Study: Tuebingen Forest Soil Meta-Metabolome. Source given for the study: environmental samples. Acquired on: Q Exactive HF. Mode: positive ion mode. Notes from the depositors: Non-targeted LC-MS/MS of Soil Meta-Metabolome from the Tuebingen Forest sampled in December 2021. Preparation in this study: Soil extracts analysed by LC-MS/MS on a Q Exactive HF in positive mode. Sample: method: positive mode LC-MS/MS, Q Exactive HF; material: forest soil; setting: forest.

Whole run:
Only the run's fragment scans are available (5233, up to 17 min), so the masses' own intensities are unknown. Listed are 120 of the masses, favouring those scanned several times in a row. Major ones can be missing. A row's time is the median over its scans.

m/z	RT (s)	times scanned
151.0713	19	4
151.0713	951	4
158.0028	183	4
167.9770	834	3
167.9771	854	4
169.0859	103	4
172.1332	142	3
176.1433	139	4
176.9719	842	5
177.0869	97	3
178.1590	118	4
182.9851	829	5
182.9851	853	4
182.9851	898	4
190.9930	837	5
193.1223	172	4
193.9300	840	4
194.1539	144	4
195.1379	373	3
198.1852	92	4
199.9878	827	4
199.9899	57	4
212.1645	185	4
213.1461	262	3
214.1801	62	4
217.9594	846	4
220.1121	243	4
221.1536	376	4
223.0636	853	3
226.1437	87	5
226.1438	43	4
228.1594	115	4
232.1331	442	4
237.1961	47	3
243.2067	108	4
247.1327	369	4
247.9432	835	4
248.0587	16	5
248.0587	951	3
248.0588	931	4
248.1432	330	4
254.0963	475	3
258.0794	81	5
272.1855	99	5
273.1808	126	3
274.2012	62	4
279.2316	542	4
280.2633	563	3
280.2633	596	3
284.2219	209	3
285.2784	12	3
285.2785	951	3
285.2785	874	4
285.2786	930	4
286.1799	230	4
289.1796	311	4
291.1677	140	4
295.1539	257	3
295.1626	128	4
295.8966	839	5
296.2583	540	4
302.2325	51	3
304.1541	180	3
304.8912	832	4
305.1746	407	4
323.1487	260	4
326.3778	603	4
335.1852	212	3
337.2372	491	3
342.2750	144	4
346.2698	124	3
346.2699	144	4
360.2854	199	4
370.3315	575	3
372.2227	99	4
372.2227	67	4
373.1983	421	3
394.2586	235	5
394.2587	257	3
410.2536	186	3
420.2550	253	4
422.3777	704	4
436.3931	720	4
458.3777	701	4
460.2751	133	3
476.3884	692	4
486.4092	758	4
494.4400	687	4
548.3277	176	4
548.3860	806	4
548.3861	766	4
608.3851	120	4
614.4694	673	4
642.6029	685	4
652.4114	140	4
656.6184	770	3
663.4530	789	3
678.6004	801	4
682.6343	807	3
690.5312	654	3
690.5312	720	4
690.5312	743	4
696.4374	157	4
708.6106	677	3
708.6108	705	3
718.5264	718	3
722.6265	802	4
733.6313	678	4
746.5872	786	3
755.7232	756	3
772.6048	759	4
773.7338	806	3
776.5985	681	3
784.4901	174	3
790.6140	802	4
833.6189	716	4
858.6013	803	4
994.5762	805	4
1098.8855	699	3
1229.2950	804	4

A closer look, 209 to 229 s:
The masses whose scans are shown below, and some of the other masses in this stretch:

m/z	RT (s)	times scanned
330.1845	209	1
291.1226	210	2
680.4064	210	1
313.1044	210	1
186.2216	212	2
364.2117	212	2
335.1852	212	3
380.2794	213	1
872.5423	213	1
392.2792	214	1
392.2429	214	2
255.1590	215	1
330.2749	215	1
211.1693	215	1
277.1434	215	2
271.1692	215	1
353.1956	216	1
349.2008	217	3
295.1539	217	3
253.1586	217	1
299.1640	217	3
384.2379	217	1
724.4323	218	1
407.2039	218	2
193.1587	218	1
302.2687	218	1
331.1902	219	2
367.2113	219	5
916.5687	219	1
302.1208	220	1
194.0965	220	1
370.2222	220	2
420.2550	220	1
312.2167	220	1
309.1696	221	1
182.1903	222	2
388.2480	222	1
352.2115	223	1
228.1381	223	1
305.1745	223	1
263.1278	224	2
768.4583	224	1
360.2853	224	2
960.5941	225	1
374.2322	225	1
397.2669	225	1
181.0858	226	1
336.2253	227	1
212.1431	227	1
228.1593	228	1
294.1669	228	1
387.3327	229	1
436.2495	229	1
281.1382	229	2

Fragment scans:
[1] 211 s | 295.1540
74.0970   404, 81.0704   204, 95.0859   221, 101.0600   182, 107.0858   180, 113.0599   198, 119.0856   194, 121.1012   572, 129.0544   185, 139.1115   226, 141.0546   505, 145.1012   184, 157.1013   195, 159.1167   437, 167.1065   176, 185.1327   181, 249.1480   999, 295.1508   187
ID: Likely formula C16H22O5 ([M+H]+, ion C16H23O5+).
Structure candidates for C16H22O5 [M+H]+, most likely first:
  Oidiolactone e, CC1(C(=O)O)CCCC2(C)C3CC(=O)OCC3(O)C=CC12 10%
  none of these 90%
Assigned peaks:
  249.1480 C15H21O3+ (loss of CH2O2)
  185.1327 C14H17+
  167.1065 C10H15O2+
  157.1013 C12H13+
  141.0546 C7H9O3+
  139.1115 C9H15O+
  129.0544 C6H9O3+
  119.0856 C9H11+
  113.0599 C6H9O2+
  107.0858 C8H11+
  101.0600 C5H9O2+
  95.0859 C7H11+
  81.0704 C6H9+

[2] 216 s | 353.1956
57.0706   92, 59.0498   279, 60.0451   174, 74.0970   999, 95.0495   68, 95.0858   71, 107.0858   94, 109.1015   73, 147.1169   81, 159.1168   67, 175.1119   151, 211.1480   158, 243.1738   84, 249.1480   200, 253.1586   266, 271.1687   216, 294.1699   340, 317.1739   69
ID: Ion formula probably C19H29O6+. Some main peaks are unassigned, so the spectrum may be mixed.

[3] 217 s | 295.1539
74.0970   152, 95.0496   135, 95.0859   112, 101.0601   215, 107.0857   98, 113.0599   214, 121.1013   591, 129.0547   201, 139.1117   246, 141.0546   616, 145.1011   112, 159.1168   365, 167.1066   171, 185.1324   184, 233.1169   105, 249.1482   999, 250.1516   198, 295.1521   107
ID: Likely formula C16H22O5 ([M+H]+, ion C16H23O5+).
Structure candidates for C16H22O5 [M+H]+, most likely first:
  Oidiolactone e, CC1(C(=O)O)CCCC2(C)C3CC(=O)OCC3(O)C=CC12 10%
  none of these 90%
Assigned peaks:
  295.1521 precursor
  249.1482 C15H21O3+ (loss of CH2O2)
  233.1169 C14H17O3+ (loss of C2H6O2)
  185.1324 C14H17+
  167.1066 C10H15O2+
  141.0546 C7H9O3+
  139.1117 C9H15O+
  129.0547 C6H9O3+
  113.0599 C6H9O2+
  107.0857 C8H11+
  101.0601 C5H9O2+
  95.0859 C7H11+
  95.0496 C6H7O+

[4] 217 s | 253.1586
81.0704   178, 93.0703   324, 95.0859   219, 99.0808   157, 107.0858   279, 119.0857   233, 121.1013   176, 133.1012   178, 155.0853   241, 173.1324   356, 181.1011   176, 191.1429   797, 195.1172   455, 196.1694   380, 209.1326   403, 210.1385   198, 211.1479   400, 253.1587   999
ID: Ion formula probably C18H21O+.
Assigned peaks:
  253.1587 precursor
  211.1479 C16H19+ (loss of C2H2O)
  209.1326 C16H17+ (loss of C2H4O)
  195.1172 C15H15+ (loss of C3H6O)
  181.1011 C14H13+ (loss of C4H8O)
  173.1324 C13H17+ (loss of C5H4O)
  155.0853 C12H11+ (loss of C6H10O)
  119.0857 C9H11+
  107.0858 C8H11+
  99.0808 C6H11O+
  95.0859 C7H11+
  93.0703 C7H9+
  81.0704 C6H9+

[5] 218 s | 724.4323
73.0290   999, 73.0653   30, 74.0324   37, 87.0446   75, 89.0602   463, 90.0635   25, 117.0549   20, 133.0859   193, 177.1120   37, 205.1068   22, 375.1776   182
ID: Likely formula C31H62O17 ([M+NH4]+, ion C31H66NO17+).
Structure candidates for C31H62O17 [M+NH4]+, most likely first:
  O=C(O)CCOCCOCCOCCOCCOCCOCCOCCOCCOCCOCCOCCOCCOCCOCCO 15%
  O=COCCOCCOCCOCCOCCOCCOCCOCCOCCOCCOCCOCCOCCOCCOCCO (in silico) 10%
  COC(=O)COCCOCCOCCOCCOCCOCCOCCOCCOCCOCCOCCOCCOCCOCCO 8%
  none of these 67%
Assigned peaks:
  89.0602 C4H9O2+
  87.0446 C4H7O2+
  73.0290 C3H5O2+

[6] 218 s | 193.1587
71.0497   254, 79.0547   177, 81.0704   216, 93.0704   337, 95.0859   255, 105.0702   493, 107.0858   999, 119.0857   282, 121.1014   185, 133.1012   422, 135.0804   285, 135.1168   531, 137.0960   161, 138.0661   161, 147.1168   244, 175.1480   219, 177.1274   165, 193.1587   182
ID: Composition C13H21O+; not identified further.
Assigned peaks:
  193.1587 precursor
  177.1274 C12H17O+ (loss of CH4)
  175.1480 C13H19+ (loss of H2O)
  137.0960 C9H13O+ (loss of C4H8)
  135.1168 C10H15+ (loss of C3H6O)
  135.0804 C9H11O+ (loss of C4H10)
  119.0857 C9H11+ (loss of C4H10O)
  107.0858 C8H11+ (loss of C5H10O)
  105.0702 C8H9+ (loss of C5H12O)
  95.0859 C7H11+ (loss of C6H10O)
  93.0704 C7H9+
  81.0704 C6H9+
  79.0547 C6H7+
  71.0497 C4H7O+

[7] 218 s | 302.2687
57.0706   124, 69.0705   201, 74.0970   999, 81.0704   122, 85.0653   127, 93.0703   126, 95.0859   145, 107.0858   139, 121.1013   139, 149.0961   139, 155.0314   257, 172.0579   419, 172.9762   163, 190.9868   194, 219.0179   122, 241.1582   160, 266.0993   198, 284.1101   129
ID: Ion formula probably C17H36NO3+.
Assigned peaks:
  149.0961 C10H13O+
  107.0858 C8H11+
  95.0859 C7H11+
  93.0703 C7H9+
  85.0653 C5H9O+
  81.0704 C6H9+
  74.0970 C4H12N+
  69.0705 C5H9+
  57.0706 C4H9+

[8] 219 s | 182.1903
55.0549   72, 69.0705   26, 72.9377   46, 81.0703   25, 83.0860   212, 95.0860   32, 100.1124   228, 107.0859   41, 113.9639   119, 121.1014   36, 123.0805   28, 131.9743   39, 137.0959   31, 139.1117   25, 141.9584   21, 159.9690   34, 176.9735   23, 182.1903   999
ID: Composition C12H24N+; not identified further.
Assigned peaks:
  182.1903 precursor
  100.1124 C6H14N+ (loss of C6H10)
  95.0860 C7H11+ (loss of C5H13N)
  83.0860 C6H11+ (loss of C6H13N)
  81.0703 C6H9+
  69.0705 C5H9+
  55.0549 C4H7+

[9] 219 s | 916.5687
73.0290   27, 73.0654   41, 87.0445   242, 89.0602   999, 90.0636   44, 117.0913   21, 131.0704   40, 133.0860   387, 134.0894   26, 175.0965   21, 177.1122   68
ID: Likely OCCOCCOCCOCCOCCOCCOCCOCCOCCOCCOCCOCCOCCOCCOCCOCCOCCOCCOCCOCCO (C40H82O21, [M+NH4]+).
Structure candidates for C40H82O21 [M+NH4]+, most likely first:
  OCCOCCOCCOCCOCCOCCOCCOCCOCCOCCOCCOCCOCCOCCOCCOCCOCCOCCOCCOCCO 77%
  none of these 23%
Assigned peaks:
  177.1122 C8H17O4+ from *CCOCCOCCOCCO
  89.0602 C4H9O2+ from *CCOCCO
  87.0445 C4H7O2+
  73.0654 C4H9O+

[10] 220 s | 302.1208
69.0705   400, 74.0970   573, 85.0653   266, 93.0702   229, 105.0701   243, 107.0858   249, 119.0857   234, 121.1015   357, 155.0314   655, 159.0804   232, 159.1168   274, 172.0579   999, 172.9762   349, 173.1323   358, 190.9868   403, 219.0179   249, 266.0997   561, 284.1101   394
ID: Precursor loses H2O to 284.1101, 2 H2O to 266.0997. Tentative formulas, best first: C11H21NNaO7+ 0.66. If right, neutral C11H21NO7, [M+Na]+. If C11H21NNaO7+: fragments: 284.1101 C11H19NNaO6+, 172.0579 C5H11NNaO4+, 159.0804 C11H11O+, 155.0314 C5H8NaO4+, 119.0857 C9H11+, 107.0858 C8H11+, 105.0701 C8H9+, 93.0702 C7H9+, 85.0653 C5H9O+, 74.0970 C4H12N+, 69.0705 C5H9+. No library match.

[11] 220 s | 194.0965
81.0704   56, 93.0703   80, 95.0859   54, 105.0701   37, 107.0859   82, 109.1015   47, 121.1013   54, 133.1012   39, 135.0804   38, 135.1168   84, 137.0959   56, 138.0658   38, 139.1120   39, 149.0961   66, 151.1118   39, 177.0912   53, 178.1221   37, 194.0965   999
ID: No formula scored well. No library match.

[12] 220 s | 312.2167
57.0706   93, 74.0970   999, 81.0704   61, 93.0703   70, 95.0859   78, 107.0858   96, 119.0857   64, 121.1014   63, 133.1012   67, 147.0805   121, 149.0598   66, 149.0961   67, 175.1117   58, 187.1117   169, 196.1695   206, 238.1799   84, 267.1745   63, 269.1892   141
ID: Composition C17H30NO4+; not identified further.
Assigned peaks:
  238.1799 C14H24NO2+ (loss of C3H6O2)
  196.1695 C12H22NO+
  149.0961 C10H13O+
  149.0598 C9H9O2+
  147.0805 C10H11O+
  119.0857 C9H11+
  107.0858 C8H11+
  95.0859 C7H11+
  93.0703 C7H9+
  81.0704 C6H9+
  57.0706 C4H9+

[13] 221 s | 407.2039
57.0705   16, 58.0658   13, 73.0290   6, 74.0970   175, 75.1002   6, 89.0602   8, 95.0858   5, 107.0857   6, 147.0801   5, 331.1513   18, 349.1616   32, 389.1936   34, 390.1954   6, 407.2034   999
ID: Ion formula probably C20H32NaO7+. This scan alone may not settle the call.

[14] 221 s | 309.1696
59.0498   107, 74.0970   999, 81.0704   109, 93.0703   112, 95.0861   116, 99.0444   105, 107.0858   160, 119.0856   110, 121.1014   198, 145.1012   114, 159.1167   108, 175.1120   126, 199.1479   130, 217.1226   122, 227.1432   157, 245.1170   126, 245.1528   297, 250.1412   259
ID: Likely formula C17H24O5 ([M+H]+, ion C17H25O5+).
Assigned peaks:
  245.1170 C15H17O3+
  227.1432 C16H19O+
  217.1226 C14H17O2+ (loss of C3H8O3)
  199.1479 C15H19+
  175.1120 C12H15O+
  119.0856 C9H11+
  107.0858 C8H11+
  99.0444 C5H7O2+
  95.0861 C7H11+
  93.0703 C7H9+
  81.0704 C6H9+
  59.0498 C3H7O+

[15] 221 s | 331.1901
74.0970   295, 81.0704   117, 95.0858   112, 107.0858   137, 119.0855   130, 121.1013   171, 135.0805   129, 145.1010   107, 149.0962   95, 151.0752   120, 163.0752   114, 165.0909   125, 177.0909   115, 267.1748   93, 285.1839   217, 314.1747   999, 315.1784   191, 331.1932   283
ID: Composition C20H27O4+; not identified further.

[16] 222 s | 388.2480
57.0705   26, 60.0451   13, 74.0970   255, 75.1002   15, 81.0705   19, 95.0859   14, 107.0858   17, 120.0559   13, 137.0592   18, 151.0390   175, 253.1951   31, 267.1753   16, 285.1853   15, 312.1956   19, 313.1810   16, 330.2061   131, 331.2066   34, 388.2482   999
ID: Ion formula probably C23H34NO4+. This ion alone may not settle the call.
Assigned peaks:
  388.2482 precursor
  330.2061 C20H28NO3+ (loss of C3H6O)
  313.1810 C20H25O3+ (loss of C3H9NO)
  312.1956 C20H26NO2+ (loss of C3H8O2)
  285.1853 C19H25O2+
  267.1753 C19H23O+
  253.1951 C19H25+
  151.0390 C8H7O3+
  137.0592 C8H9O2+
  107.0858 C8H11+
  95.0859 C7H11+
  81.0705 C6H9+
  74.0970 C4H12N+
  60.0451 C2H6NO+
  57.0705 C4H9+

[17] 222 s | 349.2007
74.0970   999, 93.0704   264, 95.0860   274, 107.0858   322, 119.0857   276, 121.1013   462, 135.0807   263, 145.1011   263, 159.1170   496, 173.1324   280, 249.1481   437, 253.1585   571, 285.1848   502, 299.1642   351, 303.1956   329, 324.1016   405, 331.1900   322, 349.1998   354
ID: Likely formula C20H28O5 ([M+H]+, ion C20H29O5+).
Assigned peaks:
  349.1998 precursor
  331.1900 C20H27O4+ (loss of H2O)
  303.1956 C19H27O3+ (loss of CH2O2)
  299.1642 C19H23O3+
  285.1848 C19H25O2+ (loss of CH2O2 + H2O)
  253.1585 C18H21O+
  249.1481 C15H21O3+
  173.1324 C13H17+
  135.0807 C9H11O+
  119.0857 C9H11+
  107.0858 C8H11+
  95.0860 C7H11+
  93.0704 C7H9+

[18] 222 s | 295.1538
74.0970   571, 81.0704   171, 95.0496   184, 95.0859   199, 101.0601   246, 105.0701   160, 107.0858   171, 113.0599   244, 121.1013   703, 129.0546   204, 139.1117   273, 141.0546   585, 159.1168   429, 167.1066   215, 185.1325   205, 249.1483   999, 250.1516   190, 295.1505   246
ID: Likely formula C16H22O5 ([M+H]+, ion C16H23O5+).
Structure candidates for C16H22O5 [M+H]+, most likely first:
  Oidiolactone e, CC1(C(=O)O)CCCC2(C)C3CC(=O)OCC3(O)C=CC12 10%
  none of these 90%
Assigned peaks:
  249.1483 C15H21O3+ (loss of CH2O2)
  185.1325 C14H17+
  167.1066 C10H15O2+
  141.0546 C7H9O3+
  139.1117 C9H15O+
  129.0546 C6H9O3+
  113.0599 C6H9O2+
  107.0858 C8H11+
  105.0701 C8H9+
  101.0601 C5H9O2+
  95.0859 C7H11+
  95.0496 C6H7O+
  81.0704 C6H9+

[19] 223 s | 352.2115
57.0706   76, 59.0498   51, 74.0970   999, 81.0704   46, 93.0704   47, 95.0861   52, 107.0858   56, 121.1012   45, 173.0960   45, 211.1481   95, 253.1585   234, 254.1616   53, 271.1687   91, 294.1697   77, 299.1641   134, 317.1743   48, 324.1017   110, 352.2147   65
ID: Composition C19H30NO5+; not identified further.
Assigned peaks:
  352.2147 precursor
  317.1743 C19H25O4+ (loss of H2O + NH3)
  299.1641 C19H23O3+ (loss of 2 H2O + NH3)
  294.1697 C16H24NO4+ (loss of C3H6O)
  271.1687 C18H23O2+
  253.1585 C18H21O+
  211.1481 C16H19+
  173.0960 C12H13O+
  107.0858 C8H11+
  95.0861 C7H11+
  93.0704 C7H9+
  81.0704 C6H9+
  59.0498 C3H7O+
  57.0706 C4H9+

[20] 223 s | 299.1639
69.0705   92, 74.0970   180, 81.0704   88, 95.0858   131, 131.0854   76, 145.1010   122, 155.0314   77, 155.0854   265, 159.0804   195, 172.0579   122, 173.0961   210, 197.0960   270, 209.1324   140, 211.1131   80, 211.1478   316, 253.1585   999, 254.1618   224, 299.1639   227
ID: Composition C19H23O3+; not identified further.
Assigned peaks:
  299.1639 precursor
  253.1585 C18H21O+ (loss of CH2O2)
  211.1478 C16H19+ (loss of C3H4O3)
  209.1324 C16H17+ (loss of C3H6O3)
  197.0960 C14H13O+
  173.0961 C12H13O+
  159.0804 C11H11O+
  155.0854 C12H11+
  95.0858 C7H11+
  81.0704 C6H9+
  69.0705 C5H9+

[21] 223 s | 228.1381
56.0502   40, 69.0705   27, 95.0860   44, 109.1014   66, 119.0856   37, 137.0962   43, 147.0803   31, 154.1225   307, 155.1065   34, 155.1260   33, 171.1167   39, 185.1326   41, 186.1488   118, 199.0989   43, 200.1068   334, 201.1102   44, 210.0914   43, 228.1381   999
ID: Composition C15H18NO+; not identified further.
Assigned peaks:
  228.1381 precursor
  200.1068 C13H14NO+ (loss of C2H4)
  199.0989 C13H13NO+•
  185.1326 C14H17+ (loss of HNCO)
  171.1167 C13H15+ (loss of C2H3NO)
  147.0803 C10H11O+ (loss of C5H7N)
  137.0962 C9H13O+ (loss of C6H5N)
  119.0856 C9H11+
  109.1014 C8H13+
  95.0860 C7H11+
  69.0705 C5H9+
  56.0502 C3H6N+

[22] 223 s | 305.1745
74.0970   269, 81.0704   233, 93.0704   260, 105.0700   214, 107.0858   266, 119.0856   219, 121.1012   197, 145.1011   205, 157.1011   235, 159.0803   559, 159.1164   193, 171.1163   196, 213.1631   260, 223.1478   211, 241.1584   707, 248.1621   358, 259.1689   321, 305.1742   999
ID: Precursor loses CH2O2 to 259.1689, CH2O2 + H2O to 241.1584. Low-mass fragments fit 159.0803 C11H11O+, 157.1011 C12H13+, 119.0856 C9H11+, 107.0858 C8H11+, 105.0700 C8H9+, 93.0704 C7H9+, 81.0704 C6H9+, 74.0970 C4H12N+. No formula scored well. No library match.

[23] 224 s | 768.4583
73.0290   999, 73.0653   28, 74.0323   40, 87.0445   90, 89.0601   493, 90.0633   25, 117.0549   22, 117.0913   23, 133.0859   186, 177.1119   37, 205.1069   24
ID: Likely formula C33H66O18 ([M+NH4]+, ion C33H70NO18+).
Structure candidates for C33H66O18 [M+NH4]+, most likely first:
  O=C(O)CCOCCOCCOCCOCCOCCOCCOCCOCCOCCOCCOCCOCCOCCOCCOCCO 20%
  COC(=O)COCCOCCOCCOCCOCCOCCOCCOCCOCCOCCOCCOCCOCCOCCOCCO 11%
  O=COCCOCCOCCOCCOCCOCCOCCOCCOCCOCCOCCOCCOCCOCCOCCOCCO (in silico) 9%
  none of these 60%
Assigned peaks:
  89.0601 C4H9O2+
  87.0445 C4H7O2+
  73.0290 C3H5O2+

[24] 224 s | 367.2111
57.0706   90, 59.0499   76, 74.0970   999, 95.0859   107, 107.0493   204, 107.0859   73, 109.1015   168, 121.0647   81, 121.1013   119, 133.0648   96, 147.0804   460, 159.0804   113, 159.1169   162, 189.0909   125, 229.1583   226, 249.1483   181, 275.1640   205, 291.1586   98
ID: Likely formula C20H30O6 ([M+H]+, ion C20H31O6+).
Assigned peaks:
  291.1586 C17H23O4+ (loss of C3H8O2)
  275.1640 C17H23O3+ (loss of C3H8O3)
  249.1483 C15H21O3+
  229.1583 C16H21O+
  189.0909 C12H13O2+
  159.0804 C11H11O+
  147.0804 C10H11O+
  133.0648 C9H9O+
  121.0647 C8H9O+
  109.1015 C8H13+
  107.0859 C8H11+
  107.0493 C7H7O+
  95.0859 C7H11+
  59.0499 C3H7O+
  57.0706 C4H9+

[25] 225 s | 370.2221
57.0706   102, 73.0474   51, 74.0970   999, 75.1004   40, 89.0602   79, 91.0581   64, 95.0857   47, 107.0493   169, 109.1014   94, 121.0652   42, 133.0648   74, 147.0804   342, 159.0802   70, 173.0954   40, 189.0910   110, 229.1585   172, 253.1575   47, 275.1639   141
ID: Ion formula probably C19H32NO6+.
Assigned peaks:
  275.1639 C17H23O3+
  229.1585 C16H21O+
  189.0910 C12H13O2+
  173.0954 C12H13O+
  159.0802 C11H11O+
  147.0804 C10H11O+
  133.0648 C9H9O+
  121.0652 C8H9O+
  109.1014 C8H13+
  107.0493 C7H7O+
  95.0857 C7H11+
  89.0602 C4H9O2+
  57.0706 C4H9+

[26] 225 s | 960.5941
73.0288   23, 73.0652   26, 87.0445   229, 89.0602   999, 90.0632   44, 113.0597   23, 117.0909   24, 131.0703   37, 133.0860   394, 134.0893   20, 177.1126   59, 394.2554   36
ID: Likely OCCOCCOCCOCCOCCOCCOCCOCCOCCOCCOCCOCCOCCOCCOCCOCCOCCOCCOCCOCCOCCO (C42H86O22, [M+NH4]+).
Structure candidates for C42H86O22 [M+NH4]+, most likely first:
  OCCOCCOCCOCCOCCOCCOCCOCCOCCOCCOCCOCCOCCOCCOCCOCCOCCOCCOCCOCCOCCO 76%
  none of these 24%
Assigned peaks:
  177.1126 C8H17O4+ from *CCOCCOCCOCCO
  89.0602 C4H9O2+ from *CCOCCO
  87.0445 C4H7O2+

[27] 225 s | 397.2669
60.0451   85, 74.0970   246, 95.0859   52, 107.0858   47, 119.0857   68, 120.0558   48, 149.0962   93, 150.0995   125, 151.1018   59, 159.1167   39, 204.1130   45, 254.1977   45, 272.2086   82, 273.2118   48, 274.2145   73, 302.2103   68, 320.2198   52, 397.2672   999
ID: Low-mass fragments fit 149.0962 C10H13O+, 120.0558 C6H6N3+, 119.0857 C9H11+, 107.0858 C8H11+, 95.0859 C7H11+, 74.0970 C4H12N+. No formula scored well. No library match.

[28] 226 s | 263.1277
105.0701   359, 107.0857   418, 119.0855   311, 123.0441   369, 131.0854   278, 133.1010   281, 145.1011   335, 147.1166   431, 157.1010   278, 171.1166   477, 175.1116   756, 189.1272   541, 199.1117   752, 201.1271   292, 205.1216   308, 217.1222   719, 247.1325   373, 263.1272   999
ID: Composition C15H19O4+; not identified further.
Assigned peaks:
  263.1272 precursor
  217.1222 C14H17O2+ (loss of CH2O2)
  205.1216 C13H17O2+ (loss of C2H2O2)
  201.1271 C14H17O+ (loss of CH2O3)
  199.1117 C14H15O+ (loss of CH2O2 + H2O)
  189.1272 C13H17O+ (loss of C2H2O3)
  175.1116 C12H15O+ (loss of C3H4O3)
  171.1166 C13H15+ (loss of C2H4O4)
  157.1010 C12H13+
  123.0441 C7H7O2+
  119.0855 C9H11+
  107.0857 C8H11+
  105.0701 C8H9+

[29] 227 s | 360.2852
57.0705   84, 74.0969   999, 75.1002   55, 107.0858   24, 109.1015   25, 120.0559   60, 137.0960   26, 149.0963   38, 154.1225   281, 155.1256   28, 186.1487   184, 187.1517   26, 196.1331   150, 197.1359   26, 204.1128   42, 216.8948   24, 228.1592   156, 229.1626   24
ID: Tentative formulas, best first: C18H38N3O4+ 0.51. If C18H38N3O4+: fragments: 228.1592 C12H22NO3+, 196.1331 C11H18NO2+, 186.1487 C10H20NO2+, 154.1225 C9H16NO+, 120.0559 C6H6N3+, 74.0969 C4H12N+, 57.0705 C4H9+. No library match.

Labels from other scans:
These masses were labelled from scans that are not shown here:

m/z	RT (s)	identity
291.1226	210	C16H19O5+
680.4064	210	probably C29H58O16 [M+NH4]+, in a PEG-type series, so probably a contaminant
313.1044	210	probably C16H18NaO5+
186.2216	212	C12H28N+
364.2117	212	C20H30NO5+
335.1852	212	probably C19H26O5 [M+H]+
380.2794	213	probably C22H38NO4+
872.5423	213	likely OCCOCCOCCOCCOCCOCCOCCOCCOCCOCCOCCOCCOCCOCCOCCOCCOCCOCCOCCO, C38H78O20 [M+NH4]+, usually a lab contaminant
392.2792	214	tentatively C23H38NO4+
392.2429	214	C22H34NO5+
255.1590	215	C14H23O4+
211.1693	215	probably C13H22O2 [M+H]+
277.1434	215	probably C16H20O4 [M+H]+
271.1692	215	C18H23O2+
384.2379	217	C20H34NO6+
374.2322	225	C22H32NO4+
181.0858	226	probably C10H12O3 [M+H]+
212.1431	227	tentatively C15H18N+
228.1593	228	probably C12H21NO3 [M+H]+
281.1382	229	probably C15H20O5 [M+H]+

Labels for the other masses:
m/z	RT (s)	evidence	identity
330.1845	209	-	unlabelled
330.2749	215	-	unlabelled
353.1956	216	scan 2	tentatively C19H29O6+ (the spectrum may be mixed)
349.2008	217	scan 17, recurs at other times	probably C20H28O5 [M+H]+ (perhaps background, or a peak's tail)
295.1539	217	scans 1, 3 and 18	probably C16H22O5 [M+H]+
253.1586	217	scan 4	tentatively C18H21O+
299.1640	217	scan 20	C19H23O3+
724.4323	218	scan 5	probably C31H62O17 [M+NH4]+
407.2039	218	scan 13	tentatively C20H32NaO7+
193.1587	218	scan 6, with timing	probably [M+H-H2O]+ of the molecule that gives 211.1693 (C13H22O2)
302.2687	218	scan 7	tentatively C17H36NO3+
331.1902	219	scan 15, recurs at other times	probably C20H27O4+ (perhaps background, or a peak's tail)
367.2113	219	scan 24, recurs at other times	probably C20H30O6 [M+H]+ (perhaps background, or a peak's tail)
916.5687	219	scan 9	likely OCCOCCOCCOCCOCCOCCOCCOCCOCCOCCOCCOCCOCCOCCOCCOCCOCCOCCOCCOCCO, C40H82O21 [M+NH4]+, usually a lab contaminant
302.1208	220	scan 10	unlabelled
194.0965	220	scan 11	unlabelled
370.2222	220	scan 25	tentatively C19H32NO6+
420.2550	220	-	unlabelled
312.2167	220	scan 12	C17H30NO4+
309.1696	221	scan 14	probably C17H24O5 [M+H]+
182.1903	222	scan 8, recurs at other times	C12H24N+ (perhaps background, or a peak's tail)
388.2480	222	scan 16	tentatively C23H34NO4+
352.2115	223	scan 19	C19H30NO5+
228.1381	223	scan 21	C15H18NO+
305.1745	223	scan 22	unlabelled
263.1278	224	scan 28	C15H19O4+
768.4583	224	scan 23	probably C33H66O18 [M+NH4]+
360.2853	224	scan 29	unlabelled
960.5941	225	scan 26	likely OCCOCCOCCOCCOCCOCCOCCOCCOCCOCCOCCOCCOCCOCCOCCOCCOCCOCCOCCOCCOCCO, C42H86O22 [M+NH4]+, usually a lab contaminant
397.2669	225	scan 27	unlabelled
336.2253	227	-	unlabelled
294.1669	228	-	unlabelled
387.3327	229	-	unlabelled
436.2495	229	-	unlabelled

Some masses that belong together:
- At 215 s, 2 masses probably come from one molecule, C13H22O2: 211.1693 [M+H]+ and 193.1587 [M+H-H2O]+.